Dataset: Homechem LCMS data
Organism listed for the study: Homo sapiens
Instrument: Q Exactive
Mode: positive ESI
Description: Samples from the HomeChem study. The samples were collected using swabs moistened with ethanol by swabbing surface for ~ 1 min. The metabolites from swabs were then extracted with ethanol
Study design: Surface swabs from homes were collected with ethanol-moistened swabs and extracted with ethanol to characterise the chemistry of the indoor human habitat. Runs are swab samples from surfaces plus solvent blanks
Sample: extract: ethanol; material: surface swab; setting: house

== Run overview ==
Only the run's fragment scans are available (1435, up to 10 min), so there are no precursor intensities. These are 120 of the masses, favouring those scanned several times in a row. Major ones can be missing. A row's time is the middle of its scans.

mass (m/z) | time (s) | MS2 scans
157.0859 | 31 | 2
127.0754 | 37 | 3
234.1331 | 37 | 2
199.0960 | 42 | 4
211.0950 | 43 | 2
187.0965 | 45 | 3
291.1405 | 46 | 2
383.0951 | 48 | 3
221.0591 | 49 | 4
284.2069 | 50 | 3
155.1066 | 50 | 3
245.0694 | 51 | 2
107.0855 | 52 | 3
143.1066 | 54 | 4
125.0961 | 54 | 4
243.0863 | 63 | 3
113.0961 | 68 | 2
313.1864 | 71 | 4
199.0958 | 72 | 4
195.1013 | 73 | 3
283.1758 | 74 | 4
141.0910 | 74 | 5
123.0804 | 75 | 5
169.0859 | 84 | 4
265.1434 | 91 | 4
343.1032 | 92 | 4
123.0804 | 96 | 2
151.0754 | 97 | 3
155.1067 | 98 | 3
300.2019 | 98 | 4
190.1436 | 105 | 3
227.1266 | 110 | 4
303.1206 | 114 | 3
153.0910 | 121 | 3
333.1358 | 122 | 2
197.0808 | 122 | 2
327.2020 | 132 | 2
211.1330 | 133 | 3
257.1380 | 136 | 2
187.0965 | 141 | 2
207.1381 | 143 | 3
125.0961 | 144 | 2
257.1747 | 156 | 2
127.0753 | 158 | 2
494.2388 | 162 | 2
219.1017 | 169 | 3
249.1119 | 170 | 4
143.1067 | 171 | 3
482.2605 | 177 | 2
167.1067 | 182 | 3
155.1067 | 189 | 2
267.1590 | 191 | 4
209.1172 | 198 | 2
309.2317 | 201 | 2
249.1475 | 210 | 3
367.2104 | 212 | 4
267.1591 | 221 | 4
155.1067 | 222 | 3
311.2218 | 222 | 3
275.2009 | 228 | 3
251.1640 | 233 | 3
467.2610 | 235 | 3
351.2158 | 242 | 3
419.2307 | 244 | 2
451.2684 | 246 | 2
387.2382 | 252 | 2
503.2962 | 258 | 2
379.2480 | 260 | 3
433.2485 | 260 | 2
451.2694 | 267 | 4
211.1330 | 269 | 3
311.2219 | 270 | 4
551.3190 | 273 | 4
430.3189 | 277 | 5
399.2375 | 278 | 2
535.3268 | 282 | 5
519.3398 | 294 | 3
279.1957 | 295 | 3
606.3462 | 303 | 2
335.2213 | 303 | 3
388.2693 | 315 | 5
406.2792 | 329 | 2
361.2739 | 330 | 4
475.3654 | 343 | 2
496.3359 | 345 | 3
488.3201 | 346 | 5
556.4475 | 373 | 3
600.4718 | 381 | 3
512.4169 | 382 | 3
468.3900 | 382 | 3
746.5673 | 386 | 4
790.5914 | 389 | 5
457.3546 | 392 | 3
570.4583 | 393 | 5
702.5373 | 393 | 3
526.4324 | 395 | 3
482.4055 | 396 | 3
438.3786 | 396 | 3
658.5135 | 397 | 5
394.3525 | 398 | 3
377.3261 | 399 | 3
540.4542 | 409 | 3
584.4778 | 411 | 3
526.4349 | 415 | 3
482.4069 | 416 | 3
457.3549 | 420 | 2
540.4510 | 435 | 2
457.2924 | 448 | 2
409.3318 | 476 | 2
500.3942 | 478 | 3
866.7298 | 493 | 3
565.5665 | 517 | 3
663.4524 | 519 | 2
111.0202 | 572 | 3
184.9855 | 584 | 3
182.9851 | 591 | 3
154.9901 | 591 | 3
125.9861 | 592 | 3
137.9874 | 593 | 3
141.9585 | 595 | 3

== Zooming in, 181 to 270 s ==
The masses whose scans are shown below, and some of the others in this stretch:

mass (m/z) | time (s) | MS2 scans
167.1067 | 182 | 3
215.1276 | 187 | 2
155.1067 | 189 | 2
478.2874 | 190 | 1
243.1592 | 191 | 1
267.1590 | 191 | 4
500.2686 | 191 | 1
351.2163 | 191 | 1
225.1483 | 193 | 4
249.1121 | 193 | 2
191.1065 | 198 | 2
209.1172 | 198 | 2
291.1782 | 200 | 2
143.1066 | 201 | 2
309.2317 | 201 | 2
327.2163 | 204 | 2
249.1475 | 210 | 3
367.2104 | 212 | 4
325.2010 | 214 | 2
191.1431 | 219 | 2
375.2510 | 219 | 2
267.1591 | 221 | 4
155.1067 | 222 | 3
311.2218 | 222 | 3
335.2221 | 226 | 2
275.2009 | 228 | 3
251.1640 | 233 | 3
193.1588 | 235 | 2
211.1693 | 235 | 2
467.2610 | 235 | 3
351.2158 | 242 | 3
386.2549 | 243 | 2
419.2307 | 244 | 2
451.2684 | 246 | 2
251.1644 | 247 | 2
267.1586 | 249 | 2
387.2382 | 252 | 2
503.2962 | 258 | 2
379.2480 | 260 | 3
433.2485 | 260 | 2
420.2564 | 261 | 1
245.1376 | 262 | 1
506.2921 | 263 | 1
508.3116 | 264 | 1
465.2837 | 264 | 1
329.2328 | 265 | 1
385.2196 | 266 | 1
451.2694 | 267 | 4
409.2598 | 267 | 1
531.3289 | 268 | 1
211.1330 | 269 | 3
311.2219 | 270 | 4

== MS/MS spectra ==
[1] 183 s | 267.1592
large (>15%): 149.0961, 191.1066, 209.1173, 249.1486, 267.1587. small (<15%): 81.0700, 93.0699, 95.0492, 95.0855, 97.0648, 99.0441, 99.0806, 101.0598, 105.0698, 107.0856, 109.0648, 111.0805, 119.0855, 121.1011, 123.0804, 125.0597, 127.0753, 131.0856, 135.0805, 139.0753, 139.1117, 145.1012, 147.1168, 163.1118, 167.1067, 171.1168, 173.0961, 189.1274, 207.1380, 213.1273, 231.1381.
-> Composition C15H23O4+; not identified further. (p = 1.00).
Peaks:
- 81.0700 C6H9+
- 93.0699 C7H9+
- 95.0855 C7H11+
- 97.0648 C6H9O+
- 99.0441 C5H7O2+
- 101.0598 C5H9O2+
- 105.0698 C8H9+
- 107.0856 C8H11+
- 109.0648 C7H9O+
- 111.0805 C7H11O+
- 119.0855 C9H11+
- 123.0804 C8H11O+
- 125.0597 C7H9O2+
- 131.0856 C10H11+
- 139.1117 C9H15O+
- 145.1012 C11H13+
- 149.0961 C10H13O+
- 163.1118 C11H15O+
- 167.1067 C10H15O2+
- 171.1168 C13H15+
- 173.0961 C12H13O+
- 189.1274 C13H17O+ (loss of C2H6O3)
- 191.1066 C12H15O2+ (loss of C3H8O2)
- 207.1380 C13H19O2+ (loss of C2H4O2)
- 209.1173 C12H17O3+ (loss of C3H6O)
- 231.1381 C15H19O2+ (loss of 2 H2O)
- 249.1486 C15H21O3+ (loss of H2O)
- 267.1587 precursor

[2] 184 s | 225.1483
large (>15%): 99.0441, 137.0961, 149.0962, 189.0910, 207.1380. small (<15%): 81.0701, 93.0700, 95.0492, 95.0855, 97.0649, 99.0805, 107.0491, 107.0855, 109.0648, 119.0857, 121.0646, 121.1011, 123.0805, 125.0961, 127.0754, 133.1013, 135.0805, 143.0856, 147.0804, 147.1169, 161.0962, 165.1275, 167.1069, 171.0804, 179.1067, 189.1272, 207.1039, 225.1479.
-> Likely formula C13H20O3 ([M+H]+, ion C13H21O3+). (p = 0.93).
Peaks:
- 81.0701 C6H9+
- 93.0700 C7H9+
- 95.0492 C6H7O+
- 95.0855 C7H11+
- 99.0441 C5H7O2+
- 99.0805 C6H11O+
- 107.0491 C7H7O+
- 107.0855 C8H11+
- 109.0648 C7H9O+
- 119.0857 C9H11+
- 121.0646 C8H9O+
- 123.0805 C8H11O+
- 127.0754 C7H11O2+ (loss of C6H10O)
- 133.1013 C10H13+ (loss of C3H8O3)
- 137.0961 C9H13O+ (loss of C4H8O2)
- 143.0856 C11H11+
- 147.0804 C10H11O+
- 147.1169 C11H15+ (loss of C2H6O3)
- 149.0962 C10H13O+ (loss of C3H8O2)
- 161.0962 C11H13O+
- 165.1275 C11H17O+ (loss of C2H4O2)
- 167.1069 C10H15O2+ (loss of C3H6O)
- 179.1067 C11H15O2+ (loss of C2H6O)
- 189.1272 C13H17O+ (loss of 2 H2O)
- 207.1380 C13H19O2+ (loss of H2O)
- 225.1479 precursor

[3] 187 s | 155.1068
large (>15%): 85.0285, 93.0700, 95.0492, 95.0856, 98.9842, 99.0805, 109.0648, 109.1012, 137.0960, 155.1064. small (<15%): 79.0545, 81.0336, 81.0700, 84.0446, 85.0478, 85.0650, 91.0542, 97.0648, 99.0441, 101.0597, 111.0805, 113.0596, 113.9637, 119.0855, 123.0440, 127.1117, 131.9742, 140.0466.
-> Likely formula C9H14O2 ([M+H]+, ion C9H15O2+). (p = 0.84).
Peaks:
- 81.0336 C5H5O+ (loss of C4H10O)
- 81.0700 C6H9+ (loss of C3H6O2)
- 85.0285 C4H5O2+ (loss of C5H10)
- 85.0650 C5H9O+ (loss of C4H6O)
- 91.0542 C7H7+
- 93.0700 C7H9+ (loss of C2H6O2)
- 95.0492 C6H7O+ (loss of C3H8O)
- 95.0856 C7H11+ (loss of C2H4O2)
- 97.0648 C6H9O+ (loss of C3H6O)
- 99.0441 C5H7O2+ (loss of C4H8)
- 99.0805 C6H11O+ (loss of C3H4O)
- 101.0597 C5H9O2+ (loss of C4H6)
- 109.0648 C7H9O+ (loss of C2H6O)
- 109.1012 C8H13+ (loss of CH2O2)
- 111.0805 C7H11O+ (loss of C2H4O)
- 113.0596 C6H9O2+ (loss of C3H6)
- 119.0855 C9H11+ (loss of 2 H2O)
- 127.1117 C8H15O+ (loss of CO)
- 137.0960 C9H13O+ (loss of H2O)
- 155.1064 precursor

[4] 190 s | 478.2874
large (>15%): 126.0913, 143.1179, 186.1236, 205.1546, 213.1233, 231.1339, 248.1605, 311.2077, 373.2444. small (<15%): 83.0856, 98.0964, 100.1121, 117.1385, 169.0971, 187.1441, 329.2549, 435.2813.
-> Ion formula probably C20H40N5O8+. (p = 0.73).
Peaks:
- 83.0856 C6H11+
- 98.0964 C6H12N+
- 100.1121 C6H14N+
- 117.1385 C6H17N2+
- 126.0913 C7H12NO+
- 143.1179 C7H15N2O+
- 186.1236 C8H16N3O2+
- 187.1441 C9H19N2O2+
- 205.1546 C9H21N2O3+
- 213.1233 C10H17N2O3+
- 231.1339 C10H19N2O4+
- 248.1605 C10H22N3O4+
- 329.2549 C16H33N4O3+
- 373.2444 C17H33N4O5+
- 435.2813 C19H39N4O7+ (loss of HNCO)

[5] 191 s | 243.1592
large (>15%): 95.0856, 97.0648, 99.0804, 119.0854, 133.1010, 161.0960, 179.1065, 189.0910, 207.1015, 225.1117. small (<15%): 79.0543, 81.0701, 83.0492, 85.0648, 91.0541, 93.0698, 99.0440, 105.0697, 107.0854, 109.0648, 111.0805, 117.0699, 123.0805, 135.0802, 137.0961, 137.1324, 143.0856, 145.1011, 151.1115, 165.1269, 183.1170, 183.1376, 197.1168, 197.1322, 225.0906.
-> Likely formula C13H22O4 ([M+H]+, ion C13H23O4+). (p = 0.81).
Peaks:
- 81.0701 C6H9+
- 85.0648 C5H9O+
- 91.0541 C7H7+
- 93.0698 C7H9+
- 95.0856 C7H11+
- 97.0648 C6H9O+
- 99.0804 C6H11O+
- 105.0697 C8H9+
- 107.0854 C8H11+
- 109.0648 C7H9O+
- 111.0805 C7H11O+
- 119.0854 C9H11+
- 123.0805 C8H11O+
- 133.1010 C10H13+
- 137.1324 C10H17+
- 143.0856 C11H11+
- 151.1115 C10H15O+ (loss of C3H8O3)
- 161.0960 C11H13O+
- 165.1269 C11H17O+ (loss of C2H6O3)
- 179.1065 C11H15O2+
- 183.1376 C11H19O2+ (loss of C2H4O2)
- 197.1168 C11H17O3+ (loss of C2H6O)

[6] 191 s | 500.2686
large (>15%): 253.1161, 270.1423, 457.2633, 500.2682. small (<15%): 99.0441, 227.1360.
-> Ion formula probably C20H39N5NaO8+. (p = 0.66).
Peaks:
- 253.1161 C10H18N2NaO4+
- 270.1423 C10H21N3NaO4+
- 457.2633 C19H38N4NaO7+ (loss of HNCO)
- 500.2682 precursor

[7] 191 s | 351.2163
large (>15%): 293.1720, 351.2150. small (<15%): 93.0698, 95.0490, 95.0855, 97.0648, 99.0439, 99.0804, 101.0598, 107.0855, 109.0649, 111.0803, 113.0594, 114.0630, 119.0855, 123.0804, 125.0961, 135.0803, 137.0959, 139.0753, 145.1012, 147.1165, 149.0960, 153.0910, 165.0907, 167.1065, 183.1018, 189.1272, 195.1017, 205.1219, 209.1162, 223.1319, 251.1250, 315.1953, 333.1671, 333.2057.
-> Composition C20H31O5+; not identified further. A better scan would help confirm this. (p = 0.98).
Peaks:
- 93.0698 C7H9+
- 95.0490 C6H7O+
- 95.0855 C7H11+
- 97.0648 C6H9O+
- 99.0439 C5H7O2+
- 99.0804 C6H11O+
- 101.0598 C5H9O2+
- 107.0855 C8H11+
- 109.0649 C7H9O+
- 111.0803 C7H11O+
- 113.0594 C6H9O2+
- 119.0855 C9H11+
- 123.0804 C8H11O+
- 135.0803 C9H11O+
- 137.0959 C9H13O+
- 139.0753 C8H11O2+
- 145.1012 C11H13+
- 147.1165 C11H15+
- 149.0960 C10H13O+
- 153.0910 C9H13O2+
- 165.0907 C10H13O2+
- 167.1065 C10H15O2+
- 183.1018 C10H15O3+
- 189.1272 C13H17O+
- 195.1017 C11H15O3+
- 205.1219 C13H17O2+
- 209.1162 C12H17O3+
- 223.1319 C13H19O3+
- 315.1953 C20H27O3+ (loss of 2 H2O)
- 333.2057 C20H29O4+ (loss of H2O)
- 351.2150 precursor

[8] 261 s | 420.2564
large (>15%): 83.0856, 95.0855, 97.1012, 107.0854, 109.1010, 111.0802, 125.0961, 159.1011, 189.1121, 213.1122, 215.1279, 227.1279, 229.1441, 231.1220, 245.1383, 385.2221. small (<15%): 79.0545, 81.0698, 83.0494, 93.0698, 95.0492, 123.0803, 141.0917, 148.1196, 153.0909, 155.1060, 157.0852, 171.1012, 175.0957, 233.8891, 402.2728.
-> Ion formula probably C20H38NO8+.
Peaks:
- 79.0545 C6H7+
- 81.0698 C6H9+
- 83.0494 C5H7O+
- 83.0856 C6H11+
- 93.0698 C7H9+
- 95.0492 C6H7O+
- 95.0855 C7H11+
- 97.1012 C7H13+
- 107.0854 C8H11+
- 109.1010 C8H13+
- 111.0802 C7H11O+
- 123.0803 C8H11O+
- 141.0917 C8H13O2+
- 153.0909 C9H13O2+
- 155.1060 C9H15O2+
- 157.0852 C8H13O3+
- 159.1011 C8H15O3+
- 171.1012 C9H15O3+
- 175.0957 C8H15O4+
- 189.1121 C9H17O4+
- 213.1122 C11H17O4+
- 215.1279 C11H19O4+
- 227.1279 C12H19O4+
- 229.1441 C12H21O4+
- 231.1220 C11H19O5+
- 245.1383 C12H21O5+
- 385.2221 C20H33O7+ (loss of H2O + NH3)

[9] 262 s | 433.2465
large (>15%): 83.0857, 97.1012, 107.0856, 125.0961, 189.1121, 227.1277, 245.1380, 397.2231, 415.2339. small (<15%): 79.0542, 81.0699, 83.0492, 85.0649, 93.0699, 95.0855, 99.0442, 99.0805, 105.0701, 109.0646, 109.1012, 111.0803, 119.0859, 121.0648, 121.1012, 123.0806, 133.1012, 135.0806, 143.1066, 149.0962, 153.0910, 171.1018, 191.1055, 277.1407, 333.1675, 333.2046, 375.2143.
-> Reads as magnesium adduct ion (MgC18H39N3O5S+). (p = 0.54)

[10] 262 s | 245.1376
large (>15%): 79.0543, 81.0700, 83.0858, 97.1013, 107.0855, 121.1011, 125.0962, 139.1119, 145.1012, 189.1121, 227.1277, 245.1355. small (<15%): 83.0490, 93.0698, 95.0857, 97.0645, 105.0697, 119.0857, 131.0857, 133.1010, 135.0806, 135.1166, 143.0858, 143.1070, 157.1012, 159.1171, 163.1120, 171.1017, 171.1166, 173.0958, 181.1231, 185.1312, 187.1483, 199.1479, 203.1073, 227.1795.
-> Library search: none. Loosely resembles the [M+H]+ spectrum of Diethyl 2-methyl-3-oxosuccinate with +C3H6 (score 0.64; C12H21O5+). Candidate ion formulas, none certain: C12H21O5+ 0.88. Top candidate: [M+H]+ of C12H20O5. Assuming C12H21O5+: assigned ions: 227.1277 C12H19O4+, 189.1121 C9H17O4+, 181.1231 C11H17O2+, 173.0958 C12H13O+, 171.1017 C9H15O3+, 163.1120 C11H15O+, 145.1012 C11H13+, 143.1070 C8H15O2+, 143.0858 C11H11+, 139.1119 C9H15O+, 135.1166 C10H15+, 135.0806 C9H11O+, 133.1010 C10H13+, 131.0857 C10H11+, 119.0857 C9H11+, 107.0855 C8H11+, 105.0697 C8H9+, 97.1013 C7H13+, 97.0645 C6H9O+, 95.0857 C7H11+, 93.0698 C7H9+, 83.0858 C6H11+, 83.0490 C5H7O+, 81.0700 C6H9+, 79.0543 C6H7+. Losses from the precursor: H2O to 227.1277, C6H10O5 to 83.0858.

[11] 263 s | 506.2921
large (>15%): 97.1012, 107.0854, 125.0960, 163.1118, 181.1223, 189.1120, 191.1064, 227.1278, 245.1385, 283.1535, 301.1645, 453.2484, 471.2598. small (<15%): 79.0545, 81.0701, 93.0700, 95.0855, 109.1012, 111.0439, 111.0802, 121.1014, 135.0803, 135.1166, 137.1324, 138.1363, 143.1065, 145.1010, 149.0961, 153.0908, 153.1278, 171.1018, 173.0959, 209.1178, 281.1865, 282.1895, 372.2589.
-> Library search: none. No formula scored well. By mass alone: 171.1018 C9H15O3+, 163.1118 C11H15O+, 153.1278 C10H17O+, 149.0961 C10H13O+, 145.1010 C11H13+, 143.1065 C8H15O2+, 137.1324 C10H17+, 135.1166 C10H15+, 135.0803 C9H11O+, 111.0802 C7H11O+, 111.0439 C6H7O2+, 109.1012 C8H13+, 107.0854 C8H11+, 97.1012 C7H13+, 95.0855 C7H11+, 93.0700 C7H9+, 81.0701 C6H9+, 79.0545 C6H7+.

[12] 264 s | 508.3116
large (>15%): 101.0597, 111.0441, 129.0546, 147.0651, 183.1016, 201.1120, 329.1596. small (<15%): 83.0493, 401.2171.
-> [M+NH4]+ of C24H42O10, probably O=C(CCCCC(=O)OCCCCOC(=O)CCCCC(=O)OCCCCO)OCCCCO. (p = 0.78). Likely class: Carboxylic acids and derivatives.
Peaks:
- 83.0493 C5H7O+
- 101.0597 C5H9O2+
- 111.0441 C6H7O2+
- 129.0546 C6H9O3+
- 147.0651 C6H11O4+
- 183.1016 C10H15O3+
- 201.1120 C10H17O4+
Possible structures for C24H42O10 [M+NH4]+ (probability):
- O=C(CCCCC(=O)OCCCCOC(=O)CCCCC(=O)OCCCCO)OCCCCO, p=78%
- something else, p=22%

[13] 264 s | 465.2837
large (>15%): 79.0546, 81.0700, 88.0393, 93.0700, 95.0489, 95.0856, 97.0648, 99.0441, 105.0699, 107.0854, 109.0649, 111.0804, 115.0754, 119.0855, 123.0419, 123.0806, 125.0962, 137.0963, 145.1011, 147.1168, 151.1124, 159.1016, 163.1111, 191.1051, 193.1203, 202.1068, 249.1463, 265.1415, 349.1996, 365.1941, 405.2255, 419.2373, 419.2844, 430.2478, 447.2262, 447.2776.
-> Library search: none. No formula scored well. Losses from the precursor: H2O + NH3 to 430.2478. By mass alone: 159.1016 C8H15O3+, 151.1124 C10H15O+, 147.1168 C11H15+, 145.1011 C11H13+, 137.0963 C9H13O+, 123.0806 C8H11O+, 119.0855 C9H11+, 115.0754 C6H11O2+, 111.0804 C7H11O+, 109.0649 C7H9O+, 107.0854 C8H11+, 105.0699 C8H9+, 99.0441 C5H7O2+, 97.0648 C6H9O+, 95.0856 C7H11+, 93.0700 C7H9+, 88.0393 C3H6NO2+, 81.0700 C6H9+, 79.0546 C6H7+.

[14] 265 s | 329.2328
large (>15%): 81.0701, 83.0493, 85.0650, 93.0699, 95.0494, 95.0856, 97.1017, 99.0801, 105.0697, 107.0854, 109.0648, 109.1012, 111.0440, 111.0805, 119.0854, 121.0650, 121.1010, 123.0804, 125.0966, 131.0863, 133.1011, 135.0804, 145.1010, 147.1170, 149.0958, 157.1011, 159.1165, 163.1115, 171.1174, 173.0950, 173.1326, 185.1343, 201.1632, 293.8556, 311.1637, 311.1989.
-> Likely formula C18H32O5 ([M+H]+, ion C18H33O5+). A better scan would help confirm this. (p = 0.78).
Peaks:
- 81.0701 C6H9+
- 83.0493 C5H7O+
- 85.0650 C5H9O+
- 93.0699 C7H9+
- 95.0494 C6H7O+
- 95.0856 C7H11+
- 97.1017 C7H13+
- 99.0801 C6H11O+
- 105.0697 C8H9+
- 107.0854 C8H11+
- 109.0648 C7H9O+
- 109.1012 C8H13+
- 111.0440 C6H7O2+
- 111.0805 C7H11O+
- 119.0854 C9H11+
- 121.0650 C8H9O+
- 123.0804 C8H11O+
- 131.0863 C10H11+
- 133.1011 C10H13+
- 135.0804 C9H11O+
- 145.1010 C11H13+
- 147.1170 C11H15+
- 149.0958 C10H13O+
- 157.1011 C12H13+
- 159.1165 C12H15+
- 163.1115 C11H15O+
- 171.1174 C13H15+
- 173.1326 C13H17+
- 201.1632 C15H21+

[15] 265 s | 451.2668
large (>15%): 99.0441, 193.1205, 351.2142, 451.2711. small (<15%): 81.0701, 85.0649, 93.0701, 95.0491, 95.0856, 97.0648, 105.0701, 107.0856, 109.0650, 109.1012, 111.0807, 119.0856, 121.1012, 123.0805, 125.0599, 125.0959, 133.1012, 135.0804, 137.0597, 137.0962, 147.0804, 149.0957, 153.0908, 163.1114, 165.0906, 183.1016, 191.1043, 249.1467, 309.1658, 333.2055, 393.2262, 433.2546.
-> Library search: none. Candidate ion formulas, none certain: C23H40NaO7+ 0.57. Top candidate: [M+Na]+ of C23H40O7. Assuming C23H40NaO7+: peaks explained: 433.2546 C23H38NaO6+, 351.2142 C18H32NaO5+, 333.2055 C20H29O4+, 309.1658 C15H26NaO5+, 249.1467 C13H22NaO3+, 193.1205 C10H18NaO2+, 191.1043 C10H16NaO2+, 183.1016 C10H15O3+, 165.0906 C10H13O2+, 163.1114 C11H15O+, 153.0908 C9H13O2+, 149.0957 C10H13O+, 147.0804 C10H11O+, 137.0962 C9H13O+, 137.0597 C8H9O2+, 135.0804 C9H11O+, 133.1012 C10H13+, 125.0599 C7H9O2+, 123.0805 C8H11O+, 119.0856 C9H11+, 111.0807 C7H11O+, 109.1012 C8H13+, 109.0650 C7H9O+, 107.0856 C8H11+, 105.0701 C8H9+, 99.0441 C5H7O2+, 97.0648 C6H9O+, 95.0856 C7H11+, 95.0491 C6H7O+, 93.0701 C7H9+, 85.0649 C5H9O+, 81.0701 C6H9+.

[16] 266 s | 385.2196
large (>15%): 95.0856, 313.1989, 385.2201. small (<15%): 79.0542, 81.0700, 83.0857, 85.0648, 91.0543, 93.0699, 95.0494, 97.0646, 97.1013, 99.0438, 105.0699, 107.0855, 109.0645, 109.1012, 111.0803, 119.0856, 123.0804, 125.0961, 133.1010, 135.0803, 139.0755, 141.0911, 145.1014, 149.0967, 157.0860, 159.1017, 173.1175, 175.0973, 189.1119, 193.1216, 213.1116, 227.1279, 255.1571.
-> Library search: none. Candidate ion formulas, none certain: C18H34NaO7+ 0.09. By mass alone: 173.1175 C9H17O3+, 159.1017 C8H15O3+, 157.0860 C8H13O3+, 149.0967 C10H13O+, 145.1014 C11H13+, 141.0911 C8H13O2+, 135.0803 C9H11O+, 133.1010 C10H13+, 123.0804 C8H11O+, 119.0856 C9H11+, 111.0803 C7H11O+, 109.1012 C8H13+, 107.0855 C8H11+, 105.0699 C8H9+, 99.0438 C5H7O2+, 97.1013 C7H13+, 97.0646 C6H9O+, 95.0856 C7H11+, 95.0494 C6H7O+, 93.0699 C7H9+, 91.0543 C7H7+, 85.0648 C5H9O+, 83.0857 C6H11+, 81.0700 C6H9+, 79.0542 C6H7+.

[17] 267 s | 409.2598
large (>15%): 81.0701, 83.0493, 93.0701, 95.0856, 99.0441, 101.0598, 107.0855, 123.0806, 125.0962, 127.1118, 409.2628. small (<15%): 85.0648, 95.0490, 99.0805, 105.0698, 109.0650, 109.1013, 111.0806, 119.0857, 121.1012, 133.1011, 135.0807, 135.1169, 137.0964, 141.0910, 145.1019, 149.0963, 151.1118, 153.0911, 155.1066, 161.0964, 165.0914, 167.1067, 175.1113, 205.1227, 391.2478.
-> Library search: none. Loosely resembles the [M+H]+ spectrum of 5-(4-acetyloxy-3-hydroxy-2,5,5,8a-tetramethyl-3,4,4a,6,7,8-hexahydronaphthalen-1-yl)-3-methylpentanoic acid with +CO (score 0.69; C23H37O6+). Candidate ion formulas, none certain: C23H37O6+ 0.81; C24H33N4O2+ 0.15. Assuming C23H37O6+: fragment formulas: 391.2478 C23H35O5+, 205.1227 C13H17O2+, 175.1113 C12H15O+, 167.1067 C10H15O2+, 165.0914 C10H13O2+, 161.0964 C11H13O+, 155.1066 C9H15O2+, 153.0911 C9H13O2+, 151.1118 C10H15O+, 149.0963 C10H13O+, 145.1019 C11H13+, 141.0910 C8H13O2+, 137.0964 C9H13O+, 135.1169 C10H15+, 135.0807 C9H11O+, 133.1011 C10H13+, 127.1118 C8H15O+, 123.0806 C8H11O+, 119.0857 C9H11+, 111.0806 C7H11O+, 109.1013 C8H13+, 109.0650 C7H9O+, 107.0855 C8H11+, 105.0698 C8H9+, 101.0598 C5H9O2+, 99.0805 C6H11O+, 99.0441 C5H7O2+, 95.0856 C7H11+, 95.0490 C6H7O+, 93.0701 C7H9+, 85.0648 C5H9O+, 83.0493 C5H7O+, 81.0701 C6H9+.

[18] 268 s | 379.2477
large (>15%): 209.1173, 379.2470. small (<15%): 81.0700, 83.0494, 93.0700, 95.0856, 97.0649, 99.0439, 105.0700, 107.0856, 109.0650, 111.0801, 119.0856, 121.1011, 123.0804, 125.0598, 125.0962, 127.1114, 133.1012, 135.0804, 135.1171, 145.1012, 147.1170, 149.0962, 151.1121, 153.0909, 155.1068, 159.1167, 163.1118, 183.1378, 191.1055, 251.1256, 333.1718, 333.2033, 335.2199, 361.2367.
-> Likely formula C22H34O5 ([M+H]+, ion C22H35O5+). (p = 0.82).
Peaks:
- 81.0700 C6H9+
- 83.0494 C5H7O+
- 93.0700 C7H9+
- 95.0856 C7H11+
- 97.0649 C6H9O+
- 99.0439 C5H7O2+
- 105.0700 C8H9+
- 107.0856 C8H11+
- 109.0650 C7H9O+
- 111.0801 C7H11O+
- 119.0856 C9H11+
- 123.0804 C8H11O+
- 125.0598 C7H9O2+
- 127.1114 C8H15O+
- 133.1012 C10H13+
- 135.0804 C9H11O+
- 135.1171 C10H15+
- 145.1012 C11H13+
- 147.1170 C11H15+
- 149.0962 C10H13O+
- 151.1121 C10H15O+
- 153.0909 C9H13O2+
- 155.1068 C9H15O2+
- 159.1167 C12H15+
- 163.1118 C11H15O+
- 183.1378 C11H19O2+
- 209.1173 C12H17O3+
- 361.2367 C22H33O4+ (loss of H2O)
- 379.2470 precursor

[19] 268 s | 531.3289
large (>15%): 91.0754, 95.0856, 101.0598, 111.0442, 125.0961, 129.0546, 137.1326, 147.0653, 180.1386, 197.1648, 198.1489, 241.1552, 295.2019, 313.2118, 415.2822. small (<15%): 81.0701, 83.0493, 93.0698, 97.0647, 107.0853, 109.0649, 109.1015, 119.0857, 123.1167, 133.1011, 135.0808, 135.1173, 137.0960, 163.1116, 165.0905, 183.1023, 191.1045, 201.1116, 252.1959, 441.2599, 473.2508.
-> Ion formula probably C26H47N2O9+. (p = 0.56).
Peaks:
- 81.0701 C6H9+
- 83.0493 C5H7O+
- 91.0754 C4H11O2+
- 93.0698 C7H9+
- 95.0856 C7H11+
- 97.0647 C6H9O+
- 101.0598 C5H9O2+
- 107.0853 C8H11+
- 109.0649 C7H9O+
- 109.1015 C8H13+
- 111.0442 C6H7O2+
- 119.0857 C9H11+
- 123.1167 C9H15+
- 129.0546 C6H9O3+
- 133.1011 C10H13+
- 135.0808 C9H11O+
- 135.1173 C10H15+
- 137.0960 C9H13O+
- 137.1326 C10H17+
- 147.0653 C6H11O4+
- 163.1116 C11H15O+
- 165.0905 C10H13O2+
- 180.1386 C11H18NO+
- 183.1023 C10H15O3+
- 197.1648 C11H21N2O+
- 198.1489 C11H20NO2+
- 201.1116 C10H17O4+
- 241.1552 C12H21N2O3+
- 252.1959 C15H26NO2+
- 295.2019 C16H27N2O3+
- 313.2118 C16H29N2O4+
- 441.2599 C22H37N2O7+ (loss of C4H10O2)
- 473.2508 C22H37N2O9+ (loss of C4H10)

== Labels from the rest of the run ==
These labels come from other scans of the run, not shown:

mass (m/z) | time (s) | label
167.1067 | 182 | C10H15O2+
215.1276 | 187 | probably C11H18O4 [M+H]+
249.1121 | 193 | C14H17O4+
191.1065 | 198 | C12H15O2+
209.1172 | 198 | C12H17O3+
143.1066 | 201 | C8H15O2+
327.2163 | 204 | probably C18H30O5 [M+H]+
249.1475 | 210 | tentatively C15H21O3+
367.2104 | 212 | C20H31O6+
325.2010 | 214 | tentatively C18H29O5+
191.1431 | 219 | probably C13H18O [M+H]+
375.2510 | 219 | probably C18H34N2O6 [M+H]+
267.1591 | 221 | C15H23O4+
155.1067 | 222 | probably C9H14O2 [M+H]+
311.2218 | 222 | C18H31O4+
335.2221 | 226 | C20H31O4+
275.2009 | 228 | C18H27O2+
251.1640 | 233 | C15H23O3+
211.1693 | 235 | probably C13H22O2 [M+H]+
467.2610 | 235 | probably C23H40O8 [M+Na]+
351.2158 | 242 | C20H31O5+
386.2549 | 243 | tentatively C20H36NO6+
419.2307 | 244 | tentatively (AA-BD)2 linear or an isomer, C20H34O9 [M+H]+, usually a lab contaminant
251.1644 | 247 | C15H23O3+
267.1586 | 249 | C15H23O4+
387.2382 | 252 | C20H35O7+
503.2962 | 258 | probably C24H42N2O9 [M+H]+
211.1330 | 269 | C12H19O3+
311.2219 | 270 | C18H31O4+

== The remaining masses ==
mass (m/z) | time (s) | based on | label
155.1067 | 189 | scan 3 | probably C9H14O2 [M+H]+
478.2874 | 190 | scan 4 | tentatively C20H40N5O8+
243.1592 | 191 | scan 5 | probably C13H22O4 [M+H]+
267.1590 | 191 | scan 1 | C15H23O4+
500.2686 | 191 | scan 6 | tentatively C20H39N5NaO8+
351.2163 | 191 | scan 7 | probably C20H31O5+
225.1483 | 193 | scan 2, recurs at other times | probably C13H20O3 [M+H]+ (perhaps background, or a peak's tail)
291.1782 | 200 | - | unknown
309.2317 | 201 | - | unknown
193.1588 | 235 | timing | probably [M+H-H2O]+ of the molecule that gives 211.1693 (C13H22O2)
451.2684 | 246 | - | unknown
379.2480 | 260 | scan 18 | probably C22H34O5 [M+H]+
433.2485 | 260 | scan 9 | probably a magnesium adduct ion
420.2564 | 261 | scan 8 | tentatively C20H38NO8+
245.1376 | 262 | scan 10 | unknown
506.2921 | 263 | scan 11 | unknown
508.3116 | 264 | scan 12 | likely O=C(CCCCC(=O)OCCCCOC(=O)CCCCC(=O)OCCCCO)OCCCCO, C24H42O10 [M+NH4]+, usually a lab contaminant
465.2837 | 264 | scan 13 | unknown
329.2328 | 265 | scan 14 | probably C18H32O5 [M+H]+
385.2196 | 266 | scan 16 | unknown
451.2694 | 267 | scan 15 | unknown
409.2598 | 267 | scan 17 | unknown
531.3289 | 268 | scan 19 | tentatively C26H47N2O9+

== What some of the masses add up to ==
- At 235 s, 2 masses probably come from one molecule, C13H22O2: 211.1693 [M+H]+ and 193.1588 [M+H-H2O]+.